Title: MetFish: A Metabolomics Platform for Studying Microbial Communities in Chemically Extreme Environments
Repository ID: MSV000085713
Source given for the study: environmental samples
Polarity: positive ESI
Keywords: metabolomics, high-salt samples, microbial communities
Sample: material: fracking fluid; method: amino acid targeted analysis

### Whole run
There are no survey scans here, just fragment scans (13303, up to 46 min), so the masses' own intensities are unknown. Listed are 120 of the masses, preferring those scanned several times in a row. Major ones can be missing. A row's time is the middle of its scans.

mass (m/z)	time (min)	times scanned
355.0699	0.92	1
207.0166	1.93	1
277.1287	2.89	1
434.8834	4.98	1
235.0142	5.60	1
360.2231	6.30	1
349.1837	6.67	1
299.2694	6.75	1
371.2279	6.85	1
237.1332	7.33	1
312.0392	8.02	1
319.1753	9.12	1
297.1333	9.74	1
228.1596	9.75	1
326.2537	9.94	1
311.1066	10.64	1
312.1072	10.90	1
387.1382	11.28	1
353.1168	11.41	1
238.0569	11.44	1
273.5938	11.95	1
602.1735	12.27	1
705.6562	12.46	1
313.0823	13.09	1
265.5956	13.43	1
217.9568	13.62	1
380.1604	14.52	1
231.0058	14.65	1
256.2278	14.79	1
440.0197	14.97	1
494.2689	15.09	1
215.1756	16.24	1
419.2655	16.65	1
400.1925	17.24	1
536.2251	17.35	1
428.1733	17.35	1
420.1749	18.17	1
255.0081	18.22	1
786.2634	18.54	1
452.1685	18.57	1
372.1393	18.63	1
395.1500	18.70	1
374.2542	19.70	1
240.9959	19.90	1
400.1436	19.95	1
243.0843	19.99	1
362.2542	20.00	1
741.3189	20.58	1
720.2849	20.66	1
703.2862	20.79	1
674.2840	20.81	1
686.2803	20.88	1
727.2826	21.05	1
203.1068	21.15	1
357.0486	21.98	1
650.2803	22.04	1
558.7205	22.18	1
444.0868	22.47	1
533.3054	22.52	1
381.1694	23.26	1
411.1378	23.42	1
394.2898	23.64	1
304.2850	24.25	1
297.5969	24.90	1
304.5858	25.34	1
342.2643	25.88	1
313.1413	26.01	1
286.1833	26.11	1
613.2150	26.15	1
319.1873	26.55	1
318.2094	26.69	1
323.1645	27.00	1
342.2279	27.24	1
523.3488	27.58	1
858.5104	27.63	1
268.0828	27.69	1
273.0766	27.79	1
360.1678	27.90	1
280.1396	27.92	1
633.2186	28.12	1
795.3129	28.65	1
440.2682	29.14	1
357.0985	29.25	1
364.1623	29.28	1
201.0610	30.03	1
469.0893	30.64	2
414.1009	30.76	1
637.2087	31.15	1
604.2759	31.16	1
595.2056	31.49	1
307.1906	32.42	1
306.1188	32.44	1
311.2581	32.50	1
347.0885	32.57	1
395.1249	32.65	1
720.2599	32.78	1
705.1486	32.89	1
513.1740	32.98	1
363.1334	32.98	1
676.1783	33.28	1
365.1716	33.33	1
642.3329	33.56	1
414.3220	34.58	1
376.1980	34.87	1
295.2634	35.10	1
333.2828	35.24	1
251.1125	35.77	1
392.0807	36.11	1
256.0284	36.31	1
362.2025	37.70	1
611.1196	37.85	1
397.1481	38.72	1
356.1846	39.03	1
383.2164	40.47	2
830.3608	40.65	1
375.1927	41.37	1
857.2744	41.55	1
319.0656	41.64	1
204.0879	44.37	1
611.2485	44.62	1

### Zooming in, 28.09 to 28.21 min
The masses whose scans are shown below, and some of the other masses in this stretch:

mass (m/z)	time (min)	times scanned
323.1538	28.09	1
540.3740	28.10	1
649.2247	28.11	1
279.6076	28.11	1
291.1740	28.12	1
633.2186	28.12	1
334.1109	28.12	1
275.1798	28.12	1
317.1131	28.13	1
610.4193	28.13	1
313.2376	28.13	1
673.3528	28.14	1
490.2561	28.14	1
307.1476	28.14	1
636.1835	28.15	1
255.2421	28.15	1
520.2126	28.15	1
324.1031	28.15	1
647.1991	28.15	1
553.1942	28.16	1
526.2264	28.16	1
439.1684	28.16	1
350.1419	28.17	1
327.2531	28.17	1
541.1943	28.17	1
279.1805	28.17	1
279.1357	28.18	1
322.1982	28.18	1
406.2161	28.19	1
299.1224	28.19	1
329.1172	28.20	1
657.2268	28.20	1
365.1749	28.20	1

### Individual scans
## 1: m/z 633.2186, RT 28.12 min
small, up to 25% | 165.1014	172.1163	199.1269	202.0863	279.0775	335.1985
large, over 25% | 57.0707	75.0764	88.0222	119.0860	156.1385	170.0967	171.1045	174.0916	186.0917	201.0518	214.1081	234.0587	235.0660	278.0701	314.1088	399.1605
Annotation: Low-mass fragments fit 119.0860 C9H11+, 57.0707 C4H9+. No confident formula. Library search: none.

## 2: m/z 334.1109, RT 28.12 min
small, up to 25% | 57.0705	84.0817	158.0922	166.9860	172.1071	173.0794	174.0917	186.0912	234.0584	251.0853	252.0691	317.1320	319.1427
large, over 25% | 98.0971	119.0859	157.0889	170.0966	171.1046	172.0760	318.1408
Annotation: Ranked ion formulas (unconfirmed): C17H20NO4S+, score 0.67. If right, neutral C17H19NO4S, [M+H]+. Under C17H20NO4S+: assigned ions: 252.0691 C12H14NO3S+, 172.0760 C11H10NO+, 119.0859 C9H11+, 98.0971 C6H12N+, 84.0817 C5H10N+, 57.0705 C4H9+. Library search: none.

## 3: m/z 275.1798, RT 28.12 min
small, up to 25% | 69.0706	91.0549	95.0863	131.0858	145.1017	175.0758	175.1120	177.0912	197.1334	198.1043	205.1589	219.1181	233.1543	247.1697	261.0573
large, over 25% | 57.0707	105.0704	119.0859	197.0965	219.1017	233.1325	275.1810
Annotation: Best ion formula, uncertain: C21H23+.
Peaks: 275.1810 precursor | 219.1181 C17H15+ loss of C4H8 | 197.1334 C15H17+ loss of C6H6 | 145.1017 C11H13+ | 131.0858 C10H11+ | 119.0859 C9H11+ | 105.0704 C8H9+ | 95.0863 C7H11+ | 91.0549 C7H7+ | 69.0706 C5H9+ | 57.0707 C4H9+

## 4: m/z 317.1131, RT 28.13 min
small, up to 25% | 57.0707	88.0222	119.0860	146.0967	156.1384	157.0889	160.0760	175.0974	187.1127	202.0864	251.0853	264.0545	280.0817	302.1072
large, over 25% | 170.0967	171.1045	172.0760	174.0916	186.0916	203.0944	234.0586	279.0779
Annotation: Low-mass fragments fit 146.0967 C10H12N+, 119.0860 C9H11+, 57.0707 C4H9+. Ranked ion formulas (unconfirmed): C16H17N2O5+, score 0.49. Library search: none.

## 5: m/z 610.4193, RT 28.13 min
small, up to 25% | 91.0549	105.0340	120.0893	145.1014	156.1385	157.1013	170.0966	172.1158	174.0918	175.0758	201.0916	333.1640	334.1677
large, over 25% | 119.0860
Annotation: Low-mass fragments fit 157.1013 C12H13+, 145.1014 C11H13+, 119.0860 C9H11+, 91.0549 C7H7+. No confident formula. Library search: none.

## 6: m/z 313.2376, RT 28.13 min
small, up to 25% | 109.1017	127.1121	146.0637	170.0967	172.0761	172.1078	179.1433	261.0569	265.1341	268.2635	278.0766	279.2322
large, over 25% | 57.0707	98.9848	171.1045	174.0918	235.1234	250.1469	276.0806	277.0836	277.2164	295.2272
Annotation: Best ion formula, uncertain: C18H33O4+. Some main peaks are unassigned, so the spectrum may be mixed.

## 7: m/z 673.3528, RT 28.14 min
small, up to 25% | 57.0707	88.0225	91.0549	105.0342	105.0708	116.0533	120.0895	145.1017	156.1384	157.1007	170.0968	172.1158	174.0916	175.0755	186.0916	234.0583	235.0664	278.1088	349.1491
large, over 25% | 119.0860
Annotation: Low-mass fragments fit 145.1017 C11H13+, 119.0860 C9H11+, 105.0708 C8H9+, 91.0549 C7H7+, 57.0707 C4H9+. No confident formula. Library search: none.

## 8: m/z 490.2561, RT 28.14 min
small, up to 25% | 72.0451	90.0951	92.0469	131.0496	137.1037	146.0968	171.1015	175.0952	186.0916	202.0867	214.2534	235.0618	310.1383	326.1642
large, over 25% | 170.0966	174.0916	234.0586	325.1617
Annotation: Low-mass fragments fit 146.0968 C10H12N+. No confident formula. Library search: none.

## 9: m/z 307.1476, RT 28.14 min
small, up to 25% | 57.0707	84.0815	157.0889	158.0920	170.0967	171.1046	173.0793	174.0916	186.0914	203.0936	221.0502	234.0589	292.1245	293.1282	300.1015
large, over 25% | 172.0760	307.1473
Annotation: Likely formula C16H22N2O2S ([M+H]+, ion C16H23N2O2S+). Likely class: Naphthalenes.
Peaks: 307.1473 precursor | 292.1245 C15H20N2O2S+• | 234.0589 C12H12NO2S+ loss of C4H11N | 186.0914 C12H12NO+ | 172.0760 C11H10NO+ | 157.0889 C11H11N+• | 84.0815 C5H10N+ | 57.0707 C4H9+

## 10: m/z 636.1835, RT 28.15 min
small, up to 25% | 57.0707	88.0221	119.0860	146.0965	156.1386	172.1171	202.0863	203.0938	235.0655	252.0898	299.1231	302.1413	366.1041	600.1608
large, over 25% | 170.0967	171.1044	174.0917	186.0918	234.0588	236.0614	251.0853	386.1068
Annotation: Low-mass fragments fit 119.0860 C9H11+, 57.0707 C4H9+. No confident formula. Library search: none.

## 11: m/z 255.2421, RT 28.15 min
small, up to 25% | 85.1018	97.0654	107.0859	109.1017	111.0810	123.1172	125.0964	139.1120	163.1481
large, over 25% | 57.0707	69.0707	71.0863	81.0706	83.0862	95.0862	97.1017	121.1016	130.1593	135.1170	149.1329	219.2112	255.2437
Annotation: Likely formula C15H30N2O ([M+H]+, ion C15H31N2O+).
Peaks: 255.2437 precursor | 163.1481 C12H19+ | 139.1120 C9H15O+ | 135.1170 C10H15+ | 130.1593 C8H20N+ | 125.0964 C8H13O+ | 123.1172 C9H15+ | 121.1016 C9H13+ | 111.0810 C7H11O+ | 109.1017 C8H13+ | 107.0859 C8H11+ | 97.1017 C7H13+ | 97.0654 C6H9O+ | 95.0862 C7H11+ | 85.1018 C6H13+ | 83.0862 C6H11+ | 81.0706 C6H9+ | 71.0863 C5H11+ | 69.0707 C5H9+ | 57.0707 C4H9+

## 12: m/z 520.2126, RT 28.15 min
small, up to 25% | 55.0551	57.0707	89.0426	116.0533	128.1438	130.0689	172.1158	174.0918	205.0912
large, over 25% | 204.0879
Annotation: Low-mass fragments fit 128.1438 C8H18N+, 57.0707 C4H9+, 55.0551 C4H7+. Ranked ion formulas (unconfirmed): C25H34N3O7S+, score 0.15. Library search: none.

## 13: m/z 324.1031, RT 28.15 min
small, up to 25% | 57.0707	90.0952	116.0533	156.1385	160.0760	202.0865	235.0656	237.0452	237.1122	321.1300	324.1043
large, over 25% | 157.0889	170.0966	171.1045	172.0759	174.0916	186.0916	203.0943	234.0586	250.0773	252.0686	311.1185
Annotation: Best ion formula, uncertain: C17H19NNaO2S+. Another ion of the same compound would help confirm this.
Peaks: 324.1043 precursor | 235.0656 C10H14NNaO2S+• | 234.0586 C12H12NO2S+ loss of C5H7Na | 203.0943 C12H13NO2+• | 202.0865 C12H12NO2+ | 186.0916 C12H12NO+ | 172.0759 C11H10NO+ | 160.0760 C10H10NO+ | 157.0889 C11H11N+• | 116.0533 C5H10NS+ | 57.0707 C4H9+

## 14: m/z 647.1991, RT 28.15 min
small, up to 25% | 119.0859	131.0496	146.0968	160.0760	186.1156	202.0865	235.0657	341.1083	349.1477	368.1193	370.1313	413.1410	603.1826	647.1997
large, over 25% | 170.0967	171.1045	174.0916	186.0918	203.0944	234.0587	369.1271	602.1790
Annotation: Losses from the precursor: CH3NO to 602.1790. Low-mass fragments fit 146.0968 C10H12N+, 119.0859 C9H11+. No confident formula. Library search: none.

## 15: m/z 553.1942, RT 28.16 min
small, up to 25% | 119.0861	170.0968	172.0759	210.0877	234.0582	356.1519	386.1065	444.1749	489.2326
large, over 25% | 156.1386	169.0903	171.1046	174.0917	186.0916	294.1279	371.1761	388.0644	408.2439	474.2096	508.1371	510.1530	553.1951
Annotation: Losses from the precursor: C2H7N to 508.1371. Low-mass fragments fit 119.0861 C9H11+. No confident formula. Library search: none.

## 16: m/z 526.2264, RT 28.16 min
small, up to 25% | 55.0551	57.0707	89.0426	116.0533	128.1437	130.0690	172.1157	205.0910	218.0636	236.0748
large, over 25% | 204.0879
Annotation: Ranked ion formulas (unconfirmed): C29H36NO6S+, score 0.67. Under C29H36NO6S+: peaks explained: 236.0748 C12H14NO2S+, 218.0636 C12H12NOS+, 204.0879 C8H14NO5+, 172.1157 C9H18NS+, 130.0690 C6H12NS+, 128.1437 C8H18N+, 116.0533 C5H10NS+, 89.0426 C4H9S+, 57.0707 C4H9+, 55.0551 C4H7+. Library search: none.

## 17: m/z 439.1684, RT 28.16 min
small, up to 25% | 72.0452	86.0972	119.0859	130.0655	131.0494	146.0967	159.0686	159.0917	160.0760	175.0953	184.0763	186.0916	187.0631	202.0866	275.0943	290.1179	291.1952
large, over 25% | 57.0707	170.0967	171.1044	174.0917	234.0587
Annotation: Low-mass fragments fit 146.0967 C10H12N+, 130.0655 C9H8N+, 119.0859 C9H11+, 86.0972 C5H12N+, 72.0452 C3H6NO+, 57.0707 C4H9+. No confident formula. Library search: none.

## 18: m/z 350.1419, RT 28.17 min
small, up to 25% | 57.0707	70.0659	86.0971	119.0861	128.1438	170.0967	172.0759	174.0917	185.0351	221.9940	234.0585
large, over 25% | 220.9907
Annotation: Ranked ion formulas (unconfirmed): C18H24NO4S+, score 0.67. If right, neutral C18H23NO4S, [M+H]+. Under C18H24NO4S+: assigned product ions: 234.0585 C12H12NO2S+, 172.0759 C11H10NO+, 128.1438 C8H18N+, 119.0861 C9H11+, 86.0971 C5H12N+, 70.0659 C4H8N+, 57.0707 C4H9+. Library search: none.

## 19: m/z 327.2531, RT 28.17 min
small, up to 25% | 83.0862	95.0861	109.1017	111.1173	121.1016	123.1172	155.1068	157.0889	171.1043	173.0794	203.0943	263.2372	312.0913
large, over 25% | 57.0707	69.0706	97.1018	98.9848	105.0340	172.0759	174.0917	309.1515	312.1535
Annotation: Likely formula C19H34O4 ([M+H]+, ion C19H35O4+).

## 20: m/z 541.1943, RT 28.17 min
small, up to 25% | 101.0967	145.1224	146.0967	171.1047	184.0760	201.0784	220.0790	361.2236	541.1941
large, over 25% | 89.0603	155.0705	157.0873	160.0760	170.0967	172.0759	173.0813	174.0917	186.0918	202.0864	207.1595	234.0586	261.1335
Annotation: [M+H]+ of C27H32N4O4S2, probably CN(C)c1cccc2c(S(=O)(=O)NCCCNS(=O)(=O)c3cccc4c(N(C)C)cccc34)cccc12.
Chance of each structure for C27H32N4O4S2 [M+H]+: 0.72 CN(C)c1cccc2c(S(=O)(=O)NCCCNS(=O)(=O)c3cccc4c(N(C)C)cccc34)cccc12 | 0.28 not listed
Peaks: 541.1941 precursor | 220.0790 C10H12N4S+• | 207.1595 C10H23O4+ | 186.0918 C12H12NO+ | 173.0813 C8H13O4+ | 172.0759 C11H10NO+ | 160.0760 C10H10NO+ | 157.0873 C8H13O3+ | 155.0705 C8H11O3+ | 146.0967 C10H12N+ | 145.1224 C8H17O2+ | 101.0967 C6H13O+

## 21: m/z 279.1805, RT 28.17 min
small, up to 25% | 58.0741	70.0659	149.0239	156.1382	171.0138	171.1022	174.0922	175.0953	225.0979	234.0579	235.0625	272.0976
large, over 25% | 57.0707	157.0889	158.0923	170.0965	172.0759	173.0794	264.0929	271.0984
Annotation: Low-mass fragments fit 70.0659 C4H8N+, 57.0707 C4H9+. No confident formula. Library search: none.

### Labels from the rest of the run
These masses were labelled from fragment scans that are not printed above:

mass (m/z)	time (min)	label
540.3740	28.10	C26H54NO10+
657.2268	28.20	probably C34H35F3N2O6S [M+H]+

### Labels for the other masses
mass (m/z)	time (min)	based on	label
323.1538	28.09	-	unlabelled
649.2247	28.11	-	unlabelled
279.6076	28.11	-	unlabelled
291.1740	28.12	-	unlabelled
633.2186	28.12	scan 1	unlabelled
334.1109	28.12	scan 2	unlabelled
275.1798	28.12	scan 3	tentatively C21H23+
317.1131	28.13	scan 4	unlabelled
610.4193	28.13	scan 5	unlabelled
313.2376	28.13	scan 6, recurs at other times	tentatively C18H33O4+ (the spectrum may be mixed) (perhaps background, or a peak's tail)
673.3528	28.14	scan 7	unlabelled
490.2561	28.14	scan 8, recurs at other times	unlabelled (perhaps background, or a peak's tail)
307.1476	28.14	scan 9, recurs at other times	probably C16H22N2O2S [M+H]+ (perhaps background, or a peak's tail)
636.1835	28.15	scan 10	unlabelled
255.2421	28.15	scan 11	probably C15H30N2O [M+H]+
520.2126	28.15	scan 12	unlabelled
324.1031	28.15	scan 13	tentatively C17H19NNaO2S+
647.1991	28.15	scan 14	unlabelled
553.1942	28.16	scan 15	unlabelled
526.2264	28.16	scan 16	unlabelled
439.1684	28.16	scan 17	unlabelled
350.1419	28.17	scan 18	unlabelled
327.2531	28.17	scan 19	probably C19H34O4 [M+H]+
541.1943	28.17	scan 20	likely CN(C)c1cccc2c(S(=O)(=O)NCCCNS(=O)(=O)c3cccc4c(N(C)C)cccc34)cccc12, C27H32N4O4S2 [M+H]+
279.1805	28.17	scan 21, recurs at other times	unlabelled (perhaps background, or a peak's tail)
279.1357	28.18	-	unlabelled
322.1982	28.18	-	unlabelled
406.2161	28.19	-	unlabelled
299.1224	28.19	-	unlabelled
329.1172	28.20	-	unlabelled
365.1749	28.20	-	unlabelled